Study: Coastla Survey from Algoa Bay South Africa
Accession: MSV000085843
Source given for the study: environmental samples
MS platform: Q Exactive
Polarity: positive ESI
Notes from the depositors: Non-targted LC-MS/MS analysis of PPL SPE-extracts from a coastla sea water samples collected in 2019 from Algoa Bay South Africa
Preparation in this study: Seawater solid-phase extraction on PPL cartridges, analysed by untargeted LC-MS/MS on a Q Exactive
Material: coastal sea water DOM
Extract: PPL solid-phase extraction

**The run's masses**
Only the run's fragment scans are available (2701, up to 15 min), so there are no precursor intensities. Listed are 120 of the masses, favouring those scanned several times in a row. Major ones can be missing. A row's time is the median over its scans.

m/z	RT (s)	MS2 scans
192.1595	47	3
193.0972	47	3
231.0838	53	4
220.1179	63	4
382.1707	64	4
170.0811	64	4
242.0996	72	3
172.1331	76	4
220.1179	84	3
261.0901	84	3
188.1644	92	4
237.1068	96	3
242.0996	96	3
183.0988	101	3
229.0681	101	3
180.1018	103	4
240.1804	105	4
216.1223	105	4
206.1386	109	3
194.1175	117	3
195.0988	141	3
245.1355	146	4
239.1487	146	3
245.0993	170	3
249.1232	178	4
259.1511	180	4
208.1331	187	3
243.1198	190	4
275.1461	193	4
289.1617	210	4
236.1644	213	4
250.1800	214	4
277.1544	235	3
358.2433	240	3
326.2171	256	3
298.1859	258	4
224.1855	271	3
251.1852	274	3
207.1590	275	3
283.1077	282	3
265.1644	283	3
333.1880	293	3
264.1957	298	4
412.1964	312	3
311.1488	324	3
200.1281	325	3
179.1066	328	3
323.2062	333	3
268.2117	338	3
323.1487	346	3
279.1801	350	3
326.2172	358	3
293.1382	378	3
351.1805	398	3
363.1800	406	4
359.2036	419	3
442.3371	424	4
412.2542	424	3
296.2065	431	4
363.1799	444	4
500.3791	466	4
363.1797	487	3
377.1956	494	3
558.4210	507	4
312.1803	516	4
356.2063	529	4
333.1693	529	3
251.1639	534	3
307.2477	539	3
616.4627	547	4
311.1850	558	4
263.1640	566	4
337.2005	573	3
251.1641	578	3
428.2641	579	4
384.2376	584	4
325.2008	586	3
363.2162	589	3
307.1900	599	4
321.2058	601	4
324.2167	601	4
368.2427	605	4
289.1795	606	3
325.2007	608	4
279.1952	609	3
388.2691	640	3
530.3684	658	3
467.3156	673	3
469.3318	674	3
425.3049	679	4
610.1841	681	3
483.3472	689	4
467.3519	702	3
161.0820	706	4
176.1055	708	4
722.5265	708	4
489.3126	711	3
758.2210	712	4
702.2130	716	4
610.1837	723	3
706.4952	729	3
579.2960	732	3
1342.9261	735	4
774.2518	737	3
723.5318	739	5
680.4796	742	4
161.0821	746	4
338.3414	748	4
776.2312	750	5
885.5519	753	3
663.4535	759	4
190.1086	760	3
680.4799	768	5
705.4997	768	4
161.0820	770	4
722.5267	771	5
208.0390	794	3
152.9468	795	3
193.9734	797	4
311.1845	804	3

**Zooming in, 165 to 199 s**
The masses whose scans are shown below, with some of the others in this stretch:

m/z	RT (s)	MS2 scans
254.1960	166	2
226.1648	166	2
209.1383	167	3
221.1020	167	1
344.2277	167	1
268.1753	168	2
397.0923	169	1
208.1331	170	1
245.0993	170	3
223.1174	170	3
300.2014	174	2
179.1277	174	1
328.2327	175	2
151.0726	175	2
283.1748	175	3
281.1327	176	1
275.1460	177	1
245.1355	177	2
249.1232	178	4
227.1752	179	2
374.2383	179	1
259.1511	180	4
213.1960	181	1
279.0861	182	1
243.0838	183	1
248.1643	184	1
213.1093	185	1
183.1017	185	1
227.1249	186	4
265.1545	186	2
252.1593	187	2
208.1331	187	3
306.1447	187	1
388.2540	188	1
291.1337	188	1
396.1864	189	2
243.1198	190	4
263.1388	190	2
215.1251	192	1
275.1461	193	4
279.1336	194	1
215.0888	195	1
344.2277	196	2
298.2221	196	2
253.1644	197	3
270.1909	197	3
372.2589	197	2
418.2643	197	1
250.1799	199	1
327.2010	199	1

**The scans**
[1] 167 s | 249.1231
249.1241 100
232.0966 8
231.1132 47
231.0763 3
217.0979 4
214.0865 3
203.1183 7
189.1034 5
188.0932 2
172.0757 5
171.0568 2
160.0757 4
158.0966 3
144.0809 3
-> Ion formula C13H17N2O3+; adduct and structure open. (p = 1.00).
Assigned peaks: m/z 144.0809 C10H10N+ loss of C3H7NO3; m/z 158.0966 C11H12N+ loss of C2H5NO3; m/z 160.0757 C10H10NO+ loss of C3H7NO2; m/z 172.0757 C11H10NO+ loss of C2H7NO2; m/z 203.1183 C12H15N2O+ loss of CH2O2; m/z 214.0865 C13H12NO2+ loss of H2O + NH3; m/z 217.0979 C12H13N2O2+ loss of CH4O; m/z 231.1132 C13H15N2O2+ loss of H2O; m/z 232.0966 C13H14NO3+ loss of NH3; m/z 249.1241 precursor

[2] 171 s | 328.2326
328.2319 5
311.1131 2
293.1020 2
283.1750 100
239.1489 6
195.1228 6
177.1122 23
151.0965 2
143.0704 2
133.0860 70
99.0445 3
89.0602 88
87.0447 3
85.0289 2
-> Tentatively CCOCCOCCOCCOCCOCCOCCO (C14H30O7, [M+NH4]+). (p = 0.63). Likely class: Organooxygen compounds.
Possible structures for C14H30O7 [M+NH4]+ (probability): CCOCCOCCOCCOCCOCCOCCO, p=63%; something else, p=37%
Assigned peaks: m/z 89.0602 C4H9O2+; m/z 177.1122 C8H17O4+; m/z 195.1228 C8H19O5+ loss of C6H15NO2; m/z 239.1489 C10H23O6+ loss of C4H11NO; m/z 283.1750 C12H27O7+ loss of C2H7N; m/z 328.2319 precursor

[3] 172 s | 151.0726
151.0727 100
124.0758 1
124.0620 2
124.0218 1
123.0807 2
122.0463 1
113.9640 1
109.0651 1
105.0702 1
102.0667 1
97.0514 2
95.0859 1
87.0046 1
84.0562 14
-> Neutral losses: HCN to 124.0620. Low-mass fragments fit 109.0651 C7H9O+, 95.0859 C7H11+.

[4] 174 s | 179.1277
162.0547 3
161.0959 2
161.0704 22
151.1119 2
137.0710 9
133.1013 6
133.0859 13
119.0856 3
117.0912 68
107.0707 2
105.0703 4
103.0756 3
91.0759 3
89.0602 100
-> Tentatively 2-[2-(2-Ethoxyethoxy)ethoxy]ethanol, CCOCCOCCOCCO (C8H18O4, [M+H]+). (p = 0.57). Likely class: Organooxygen compounds.
Possible structures for C8H18O4 [M+H]+ (probability): 2-[2-(2-Ethoxyethoxy)ethoxy]ethanol, CCOCCOCCOCCO, p=57%; 2-(2-(2-ethoxyethoxy)ethoxy)ethanol, COCCOCCOCCOC, p=10%; something else, p=33%
Assigned peaks: m/z 89.0602 C4H9O2+ loss of C4H10O2; m/z 117.0912 C6H13O2+ loss of C2H6O2

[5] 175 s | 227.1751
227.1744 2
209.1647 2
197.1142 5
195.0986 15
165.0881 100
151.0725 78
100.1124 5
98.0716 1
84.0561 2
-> Ion formula C12H23N2O2+; adduct and structure open. This scan alone may not settle the call. Some main peaks are unassigned, so the spectrum may be mixed.

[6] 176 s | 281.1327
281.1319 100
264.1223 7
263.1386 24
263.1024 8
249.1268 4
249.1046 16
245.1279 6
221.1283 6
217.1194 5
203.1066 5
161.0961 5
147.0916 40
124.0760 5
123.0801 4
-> Ion formula C9H18N6NaO3+; adduct and structure open. This ion alone may not settle the call.

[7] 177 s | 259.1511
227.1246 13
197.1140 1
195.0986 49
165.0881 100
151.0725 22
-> C9H19N6O3+; most likely C9H18N6O3 as [M+H]+. No structure assigned. (p = 0.97). Likely class: Triazines.
Possible structures for C9H18N6O3 [M+H]+ (probability): COCNc1nc(NCOC)nc(NCOC)n1, p=45%; COCNc1nc(N)nc(N(COC)COC)n1, p=24%; something else, p=31%
Assigned peaks: m/z 165.0881 C6H9N6+; m/z 195.0986 C7H11N6O+; m/z 227.1246 C8H15N6O2+ loss of CH4O

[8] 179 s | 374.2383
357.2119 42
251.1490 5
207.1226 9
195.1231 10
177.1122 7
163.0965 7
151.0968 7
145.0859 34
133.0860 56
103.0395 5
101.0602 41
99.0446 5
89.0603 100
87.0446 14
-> C15H36NO9+; most likely C15H32O9 as [M+NH4]+. No structure assigned. (p = 0.98). Likely class: Glycerolipids.
Possible structures for C15H32O9 [M+NH4]+ (probability): 1,3-bis[2-[2-(2-hydroxyethoxy)ethoxy]ethoxy]propan-2-ol, OCCOCCOCCOCC(O)COCCOCCOCCO, p=10%; OCCOCCOCCOCCOCC(O)COCCOCCO (in silico), p=5%; something else, p=85%
Assigned peaks: m/z 87.0446 C4H7O2+; m/z 89.0603 C4H9O2+; m/z 99.0446 C5H7O2+; m/z 101.0602 C5H9O2+; m/z 103.0395 C4H7O3+; m/z 145.0859 C7H13O3+; m/z 151.0968 C6H15O4+; m/z 163.0965 C7H15O4+; m/z 177.1122 C8H17O4+; m/z 195.1231 C8H19O5+ loss of C7H17NO4; m/z 357.2119 C15H33O9+ loss of NH3

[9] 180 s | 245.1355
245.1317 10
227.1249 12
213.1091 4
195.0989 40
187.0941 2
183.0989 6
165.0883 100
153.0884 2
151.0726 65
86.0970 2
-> C8H17N6O3+; most likely C8H16N6O3 as [M+H]+. No structure assigned. (p = 0.70).
Assigned peaks: m/z 165.0883 C6H9N6+; m/z 183.0989 C6H11N6O+ loss of C2H6O2; m/z 195.0989 C7H11N6O+; m/z 213.1091 C7H13N6O2+ loss of CH4O; m/z 227.1249 C8H15N6O2+ loss of H2O

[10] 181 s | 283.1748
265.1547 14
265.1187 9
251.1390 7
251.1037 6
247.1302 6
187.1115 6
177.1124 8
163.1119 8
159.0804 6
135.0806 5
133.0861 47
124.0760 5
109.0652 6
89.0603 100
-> Low-mass fragments fit 124.0760 C7H10NO+, 109.0652 C7H9O+.

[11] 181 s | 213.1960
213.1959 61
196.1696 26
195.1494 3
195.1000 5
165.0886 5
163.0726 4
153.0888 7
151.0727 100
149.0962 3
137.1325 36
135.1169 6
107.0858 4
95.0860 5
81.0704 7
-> Best ion formula, uncertain: C12H25N2O+.

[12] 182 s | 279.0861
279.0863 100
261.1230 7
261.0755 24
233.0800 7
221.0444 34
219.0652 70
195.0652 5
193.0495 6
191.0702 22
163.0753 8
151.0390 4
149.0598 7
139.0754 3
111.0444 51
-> Ion formula C14H15O6+; adduct and structure open. (p = 1.00).
Assigned peaks: m/z 111.0444 C6H7O2+ loss of C8H8O4; m/z 139.0754 C8H11O2+ loss of C6H4O4; m/z 149.0598 C9H9O2+ loss of C5H6O4; m/z 151.0390 C8H7O3+ loss of C6H8O3; m/z 163.0753 C10H11O2+ loss of C4H4O4; m/z 191.0702 C11H11O3+ loss of C3H4O3; m/z 193.0495 C10H9O4+ loss of C4H6O2; m/z 195.0652 C10H11O4+ loss of C4H4O2; m/z 219.0652 C12H11O4+ loss of C2H4O2; m/z 221.0444 C11H9O5+ loss of C3H6O; m/z 233.0800 C13H13O4+ loss of CH2O2; m/z 261.0755 C14H13O5+ loss of H2O; m/z 279.0863 precursor

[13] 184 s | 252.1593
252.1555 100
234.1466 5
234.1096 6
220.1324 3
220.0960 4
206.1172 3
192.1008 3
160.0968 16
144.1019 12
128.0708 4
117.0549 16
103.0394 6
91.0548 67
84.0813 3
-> Low-mass fragments fit 160.0968 C7H14NO3+, 144.1019 C7H14NO2+, 128.0708 C6H10NO2+, 117.0549 C5H9O3+, 103.0394 C4H7O3+.

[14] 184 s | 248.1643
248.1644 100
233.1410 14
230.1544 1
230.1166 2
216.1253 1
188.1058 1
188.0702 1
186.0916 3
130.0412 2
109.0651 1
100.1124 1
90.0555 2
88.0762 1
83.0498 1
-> C15H22NO2+; most likely C15H21NO2 as [M+H]+. No structure assigned. (p = 0.76).
Assigned peaks: m/z 83.0498 C5H7O+ loss of C10H15NO; m/z 88.0762 C4H10NO+ loss of C11H12O; m/z 90.0555 C3H8NO2+ loss of C12H14; m/z 100.1124 C6H14N+ loss of C9H8O2; m/z 109.0651 C7H9O+ loss of C8H13NO; m/z 130.0412 C9H6O+•; m/z 186.0916 C12H12NO+; m/z 230.1544 C15H20NO+ loss of H2O; m/z 233.1410 C14H19NO2+•; m/z 248.1644 precursor

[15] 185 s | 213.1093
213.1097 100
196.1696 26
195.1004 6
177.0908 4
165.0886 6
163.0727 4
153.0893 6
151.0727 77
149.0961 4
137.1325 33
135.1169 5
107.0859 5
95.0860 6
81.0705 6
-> Best ion formula, uncertain: C9H18NaO4+. This ion alone may not settle the call. (p = 0.77).
Assigned peaks: m/z 81.0705 C6H9+; m/z 95.0860 C7H11+; m/z 107.0859 C8H11+; m/z 151.0727 C7H12NaO2+ loss of C2H6O2; m/z 153.0893 C7H14NaO2+ loss of C2H4O2; m/z 165.0886 C8H14NaO2+ loss of CH4O2; m/z 213.1097 precursor

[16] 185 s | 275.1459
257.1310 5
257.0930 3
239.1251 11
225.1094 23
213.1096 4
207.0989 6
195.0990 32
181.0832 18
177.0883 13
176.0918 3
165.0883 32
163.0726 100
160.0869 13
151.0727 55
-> Best ion formula, uncertain: C9H19N6O4+. (p = 0.61).
Possible structures for C9H18N6O4 [M+H]+ (probability): COCN(CO)c1nc(N)nc(N(CO)COC)n1 (in silico), p=9%; COCN(COC)c1nc(N)nc(N(CO)CO)n1, p=7%; COCNc1nc(NCOC)nc(N(CO)CO)n1, p=4%; something else, p=80%
Assigned peaks: m/z 163.0726 C6H7N6+; m/z 165.0883 C6H9N6+; m/z 177.0883 C7H9N6+; m/z 181.0832 C6H9N6O+; m/z 195.0990 C7H11N6O+; m/z 207.0989 C8H11N6O+; m/z 213.1096 C7H13N6O2+ loss of C2H6O2; m/z 225.1094 C8H13N6O2+; m/z 239.1251 C9H15N6O2+ loss of 2 H2O

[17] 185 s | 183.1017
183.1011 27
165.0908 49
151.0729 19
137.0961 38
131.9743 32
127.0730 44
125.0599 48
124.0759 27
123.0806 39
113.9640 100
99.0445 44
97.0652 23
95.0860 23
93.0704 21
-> C10H15O3+; most likely C10H14O3 as [M+H]+. No structure assigned. (p = 0.82).
Assigned peaks: m/z 93.0704 C7H9+ loss of C3H6O3; m/z 95.0860 C7H11+ loss of C3H4O3; m/z 97.0652 C6H9O+ loss of C4H6O2; m/z 99.0445 C5H7O2+ loss of C5H8O; m/z 123.0806 C8H11O+ loss of C2H4O2; m/z 125.0599 C7H9O2+ loss of C3H6O; m/z 137.0961 C9H13O+ loss of CH2O2; m/z 165.0908 C10H13O2+ loss of H2O; m/z 183.1011 precursor

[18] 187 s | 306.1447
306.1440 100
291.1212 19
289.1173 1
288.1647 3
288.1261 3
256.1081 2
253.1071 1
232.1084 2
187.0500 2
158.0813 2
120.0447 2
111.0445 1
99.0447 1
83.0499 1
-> Best ion formula, uncertain: C15H20N3O4+. This scan alone may not settle the call. (p = 0.83).
Assigned peaks: m/z 83.0499 C5H7O+; m/z 99.0447 C5H7O2+; m/z 111.0445 C6H7O2+ loss of C9H13N3O2; m/z 120.0447 C7H6NO+ loss of C8H14N2O3; m/z 158.0813 C7H12NO3+ loss of C8H8N2O; m/z 187.0500 C10H7N2O2+ loss of C5H13NO2; m/z 232.1084 C12H14N3O2+ loss of C3H6O2; m/z 256.1081 C14H14N3O2+; m/z 291.1212 C14H17N3O4+•; m/z 306.1440 precursor

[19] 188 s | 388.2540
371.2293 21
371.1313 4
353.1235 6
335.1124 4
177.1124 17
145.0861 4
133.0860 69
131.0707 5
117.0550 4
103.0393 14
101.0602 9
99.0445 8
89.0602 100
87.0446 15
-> [M+NH4]+ of C16H34O9, probably Octaethylene glycol, OCCOCCOCCOCCOCCOCCOCCOCCO. (p = 0.88). Likely class: Organooxygen compounds.
Possible structures for C16H34O9 [M+NH4]+ (probability): Octaethylene glycol, OCCOCCOCCOCCOCCOCCOCCOCCO, p=88%; something else, p=12%
Assigned peaks: m/z 87.0446 C4H7O2+; m/z 89.0602 C4H9O2+ (piece *CCOCCO); m/z 99.0445 C5H7O2+; m/z 101.0602 C5H9O2+; m/z 103.0393 C4H7O3+; m/z 117.0550 C5H9O3+; m/z 131.0707 C6H11O3+; m/z 145.0861 C7H13O3+; m/z 177.1124 C8H17O4+ (piece *CCOCCOCCOCCO)

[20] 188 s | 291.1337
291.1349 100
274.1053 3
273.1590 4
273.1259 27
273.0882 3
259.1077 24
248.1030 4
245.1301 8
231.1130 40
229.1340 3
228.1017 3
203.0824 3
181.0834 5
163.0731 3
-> Ion formula C15H19N2O4+; adduct and structure open. (p = 1.00).
Assigned peaks: m/z 203.0824 C11H11N2O2+ loss of C4H8O2; m/z 228.1017 C14H14NO2+ loss of CH5NO2; m/z 229.1340 C14H17N2O+ loss of CH2O3; m/z 231.1130 C13H15N2O2+ loss of C2H4O2; m/z 259.1077 C14H15N2O3+ loss of CH4O; m/z 291.1349 precursor

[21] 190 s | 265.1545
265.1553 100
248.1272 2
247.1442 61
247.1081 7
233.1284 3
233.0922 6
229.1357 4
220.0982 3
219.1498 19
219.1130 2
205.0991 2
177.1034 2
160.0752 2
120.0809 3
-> Ion formula C14H21N2O3+; adduct and structure open. (p = 1.00).
Assigned peaks: m/z 120.0809 C8H10N+ loss of C6H11NO3; m/z 219.1498 C13H19N2O+ loss of CH2O2; m/z 233.1284 C13H17N2O2+ loss of CH4O; m/z 247.1442 C14H19N2O2+ loss of H2O; m/z 265.1553 precursor

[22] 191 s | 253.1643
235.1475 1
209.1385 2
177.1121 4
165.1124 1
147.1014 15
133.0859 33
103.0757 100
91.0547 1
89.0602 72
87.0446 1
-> Ion formula C11H25O6+; adduct and structure open. (p = 1.00). Likely class: Organooxygen compounds.
Assigned peaks: m/z 89.0602 C4H9O2+ loss of C7H16O4; m/z 103.0757 C5H11O2+ loss of C6H14O4; m/z 147.1014 C7H15O3+ loss of C4H10O3

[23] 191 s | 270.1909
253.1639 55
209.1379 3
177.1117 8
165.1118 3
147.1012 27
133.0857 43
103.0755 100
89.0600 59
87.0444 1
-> C11H24O6, seen as [M+NH4]+; assigned to 2,5,8,11,14-Pentaoxahexadecan-16-ol, COCCOCCOCCOCCOCCO. (p = 0.95). Likely class: Organooxygen compounds.
Possible structures for C11H24O6 [M+NH4]+ (probability): 2,5,8,11,14-Pentaoxahexadecan-16-ol, COCCOCCOCCOCCOCCO, p=95%; something else, p=5%
Assigned peaks: m/z 89.0600 C4H9O2+; m/z 103.0755 C5H11O2+ (piece *CCOCCOC); m/z 147.1012 C7H15O3+ (piece *CCOCCOCCOC); m/z 177.1117 C8H17O4+; m/z 253.1639 C11H25O6+ loss of NH3

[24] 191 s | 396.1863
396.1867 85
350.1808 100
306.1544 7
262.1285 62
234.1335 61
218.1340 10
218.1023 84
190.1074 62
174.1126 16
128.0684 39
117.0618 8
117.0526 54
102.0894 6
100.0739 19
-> C16H30NO10+; most likely C16H29NO10 as [M+H]+. No structure assigned. (p = 0.92). Likely class: Carboxylic acids and derivatives.
Assigned peaks: m/z 174.1126 C8H16NO3+; m/z 190.1074 C8H16NO4+; m/z 218.1023 C9H16NO5+ loss of C7H14O5; m/z 234.1335 C10H20NO5+ loss of C6H10O5; m/z 262.1285 C11H20NO6+ loss of C5H10O4; m/z 306.1544 C13H24NO7+ loss of C3H6O3; m/z 350.1808 C15H28NO8+ loss of CH2O2; m/z 396.1867 precursor

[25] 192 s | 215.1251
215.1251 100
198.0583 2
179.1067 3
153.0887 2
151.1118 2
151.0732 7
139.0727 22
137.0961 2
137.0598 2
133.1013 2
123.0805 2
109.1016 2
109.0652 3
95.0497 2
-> C7H15N6O2+; most likely C7H14N6O2 as [M+H]+. No structure assigned. This scan alone may not settle the call. (p = 0.93)

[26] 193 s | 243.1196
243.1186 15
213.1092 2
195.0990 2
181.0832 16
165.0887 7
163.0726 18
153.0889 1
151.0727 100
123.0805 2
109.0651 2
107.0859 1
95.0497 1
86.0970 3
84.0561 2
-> Best ion formula, uncertain: C8H15N6O3+. (p = 0.61).
Assigned peaks: m/z 163.0726 C6H7N6+; m/z 165.0887 C6H9N6+ loss of C2H6O3; m/z 181.0832 C6H9N6O+ loss of C2H6O2; m/z 243.1186 precursor

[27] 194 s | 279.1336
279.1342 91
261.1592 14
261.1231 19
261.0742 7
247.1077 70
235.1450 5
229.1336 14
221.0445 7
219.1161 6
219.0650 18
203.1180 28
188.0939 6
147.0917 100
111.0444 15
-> C14H19N2O4+; most likely C14H18N2O4 as [M+H]+. No structure assigned. (p = 0.77).
Possible structures for C14H18N2O4 [M+H]+ (probability): alpha-ribazole, Cc1cc2ncn(C3OC(CO)C(O)C3O)c2cc1C, p=26%; something else, p=74%
Assigned peaks: m/z 111.0444 C6H7O2+ loss of C8H12N2O2; m/z 147.0917 C9H11N2+ loss of C5H8O4; m/z 203.1180 C12H15N2O+ loss of C2H4O3; m/z 219.0650 C12H11O4+ loss of C2H8N2; m/z 235.1450 C13H19N2O2+ loss of CO2; m/z 247.1077 C13H15N2O3+ loss of CH4O; m/z 261.1231 C14H17N2O3+ loss of H2O; m/z 279.1342 precursor

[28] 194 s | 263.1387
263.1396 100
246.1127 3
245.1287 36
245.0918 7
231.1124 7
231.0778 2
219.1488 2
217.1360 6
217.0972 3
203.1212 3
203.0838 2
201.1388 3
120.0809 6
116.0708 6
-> C14H19N2O3+; most likely C14H18N2O3 as [M+H]+. No structure assigned. (p = 0.82).
Assigned peaks: m/z 116.0708 C5H10NO2+ loss of C9H9NO; m/z 120.0809 C8H10N+ loss of C6H9NO3; m/z 201.1388 C13H17N2+ loss of CH2O3; m/z 217.0972 C12H13N2O2+ loss of C2H6O; m/z 219.1488 C13H19N2O+ loss of CO2; m/z 231.1124 C13H15N2O2+ loss of CH4O; m/z 245.1287 C14H17N2O2+ loss of H2O; m/z 246.1127 C14H16NO3+ loss of NH3; m/z 263.1396 precursor

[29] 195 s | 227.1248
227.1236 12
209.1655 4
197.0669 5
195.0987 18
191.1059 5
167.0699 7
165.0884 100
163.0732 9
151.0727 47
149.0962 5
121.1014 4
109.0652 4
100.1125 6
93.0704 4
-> Best ion formula, uncertain: C8H15N6O2+. This ion alone may not settle the call. (p = 0.52).
Assigned peaks: m/z 163.0732 C6H7N6+; m/z 165.0884 C6H9N6+ loss of C2H6O2; m/z 195.0987 C7H11N6O+ loss of CH4O; m/z 227.1236 precursor

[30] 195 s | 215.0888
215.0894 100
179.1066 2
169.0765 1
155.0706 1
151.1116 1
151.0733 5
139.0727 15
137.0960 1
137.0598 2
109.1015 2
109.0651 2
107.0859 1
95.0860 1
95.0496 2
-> Best ion formula, uncertain: C8H16NaO5+. The call may need more than this one scan. (p = 0.73).
Assigned peaks: m/z 95.0496 C6H7O+; m/z 95.0860 C7H11+; m/z 107.0859 C8H11+; m/z 109.0651 C7H9O+; m/z 137.0598 C8H9O2+; m/z 139.0727 C6H12NaO2+ loss of C2H4O3; m/z 151.0733 C7H12NaO2+ loss of CH2O2 + H2O; m/z 155.0706 C8H11O3+; m/z 215.0894 precursor

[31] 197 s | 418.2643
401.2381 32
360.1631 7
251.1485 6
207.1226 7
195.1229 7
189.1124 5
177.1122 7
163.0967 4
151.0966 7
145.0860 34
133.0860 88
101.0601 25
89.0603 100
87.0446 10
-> C17H40NO10+; most likely C17H36O10 as [M+NH4]+. No structure assigned. (p = 1.00). Likely class: Glycerolipids.
Possible structures for C17H36O10 [M+NH4]+ (probability): OCCOCCOCCOCCOCCOCC(O)COCCOCCO (in silico), p=8%; OCCOCCOCCOCCOCC(O)COCCOCCOCCO (in silico), p=7%; something else, p=85%
Assigned peaks: m/z 87.0446 C4H7O2+; m/z 89.0603 C4H9O2+; m/z 101.0601 C5H9O2+; m/z 145.0860 C7H13O3+; m/z 151.0966 C6H15O4+; m/z 163.0967 C7H15O4+; m/z 177.1122 C8H17O4+; m/z 189.1124 C9H17O4+; m/z 195.1229 C8H19O5+; m/z 207.1226 C9H19O5+; m/z 401.2381 C17H37O10+ loss of NH3

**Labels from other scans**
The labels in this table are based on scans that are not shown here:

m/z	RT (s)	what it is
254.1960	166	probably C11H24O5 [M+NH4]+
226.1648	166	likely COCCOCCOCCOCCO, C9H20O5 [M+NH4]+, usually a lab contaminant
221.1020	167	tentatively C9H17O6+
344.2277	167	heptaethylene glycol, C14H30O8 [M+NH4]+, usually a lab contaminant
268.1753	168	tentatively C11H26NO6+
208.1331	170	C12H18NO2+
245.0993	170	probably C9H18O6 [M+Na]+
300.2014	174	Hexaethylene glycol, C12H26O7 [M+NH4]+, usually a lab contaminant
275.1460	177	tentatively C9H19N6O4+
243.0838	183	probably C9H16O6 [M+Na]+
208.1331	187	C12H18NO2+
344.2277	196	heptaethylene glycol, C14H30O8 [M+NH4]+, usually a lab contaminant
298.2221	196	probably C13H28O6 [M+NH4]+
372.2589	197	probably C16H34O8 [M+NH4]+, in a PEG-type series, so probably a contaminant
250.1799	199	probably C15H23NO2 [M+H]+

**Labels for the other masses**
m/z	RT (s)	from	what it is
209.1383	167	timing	probably [M+H]+ of the molecule that gives 226.1648 (likely COCCOCCOCCOCCO), usually a lab contaminant
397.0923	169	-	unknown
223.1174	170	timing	probably [M+H]+ of the molecule that gives 245.0993 (C9H18O6)
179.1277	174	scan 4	tentatively 2-[2-(2-Ethoxyethoxy)ethoxy]ethanol, C8H18O4 [M+H]+, usually a lab contaminant
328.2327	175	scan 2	tentatively CCOCCOCCOCCOCCOCCOCCO, C14H30O7 [M+NH4]+, usually a lab contaminant
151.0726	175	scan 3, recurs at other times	unknown (perhaps background, or a peak's tail)
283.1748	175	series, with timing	probably [M+H]+ of the molecule that gives 300.2014 (Hexaethylene glycol), usually a lab contaminant
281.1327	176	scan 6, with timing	probably [M+Na]+ of the molecule that gives 259.1511 (C9H18N6O3)
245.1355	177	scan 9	probably C8H16N6O3 [M+H]+
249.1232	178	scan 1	C13H17N2O3+
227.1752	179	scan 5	probably C12H23N2O2+ (the spectrum may be mixed)
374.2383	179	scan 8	probably C15H32O9 [M+NH4]+
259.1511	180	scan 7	probably C9H18N6O3 [M+H]+
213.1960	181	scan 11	tentatively C12H25N2O+
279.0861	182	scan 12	C14H15O6+
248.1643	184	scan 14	probably C15H21NO2 [M+H]+
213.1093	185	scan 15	tentatively C9H18NaO4+
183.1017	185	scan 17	probably C10H14O3 [M+H]+
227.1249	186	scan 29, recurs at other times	tentatively C8H15N6O2+ (perhaps background, or a peak's tail)
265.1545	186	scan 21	C14H21N2O3+
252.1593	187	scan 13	unknown
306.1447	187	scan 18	tentatively C15H20N3O4+
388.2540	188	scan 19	likely Octaethylene glycol, C16H34O9 [M+NH4]+, usually a lab contaminant
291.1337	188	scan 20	C15H19N2O4+
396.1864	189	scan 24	probably C16H29NO10 [M+H]+
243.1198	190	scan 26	tentatively C8H15N6O3+
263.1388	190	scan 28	probably C14H18N2O3 [M+H]+
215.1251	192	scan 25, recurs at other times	probably C7H14N6O2 [M+H]+ (perhaps background, or a peak's tail)
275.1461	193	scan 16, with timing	tentatively C9H19N6O4+, though it may just be [M+Na]+ of the molecule that gives 270.1909 (2,5,8,11,14-Pentaoxahexadecan-16-ol), usually a lab contaminant
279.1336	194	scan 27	probably C14H18N2O4 [M+H]+
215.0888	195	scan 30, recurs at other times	tentatively C8H16NaO5+ (perhaps background, or a peak's tail)
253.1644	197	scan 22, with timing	probably [M+H]+ of the molecule that gives 270.1909 (2,5,8,11,14-Pentaoxahexadecan-16-ol), usually a lab contaminant
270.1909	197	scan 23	2,5,8,11,14-Pentaoxahexadecan-16-ol, C11H24O6 [M+NH4]+, usually a lab contaminant
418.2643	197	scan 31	probably C17H36O10 [M+NH4]+
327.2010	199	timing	probably [M+H]+ of the molecule that gives 344.2277 (heptaethylene glycol), usually a lab contaminant

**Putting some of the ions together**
- At 166 s, 2 masses probably come from one molecule, likely COCCOCCOCCOCCO (C9H20O5), usually a lab contaminant: 226.1648 [M+NH4]+ and 209.1383 [M+H]+.
- At 170 s, 2 masses probably come from one molecule, C9H18O6: 245.0993 [M+Na]+ and 223.1174 [M+H]+.
- At 174 s, 2 masses probably come from one molecule, Hexaethylene glycol (C12H26O7), usually a lab contaminant: 300.2014 [M+NH4]+ and 283.1748 [M+H]+.
- At 180 s, 2 masses probably come from one molecule, C9H18N6O3: 259.1511 [M+H]+ and 281.1327 [M+Na]+.
- At 196 s, 2 masses probably come from one molecule, heptaethylene glycol (C14H30O8), usually a lab contaminant: 344.2277 [M+NH4]+ and 327.2010 [M+H]+.
- At 197 s, 2 masses probably come from one molecule, 2,5,8,11,14-Pentaoxahexadecan-16-ol (C11H24O6), usually a lab contaminant: 270.1909 [M+NH4]+ and 253.1644 [M+H]+.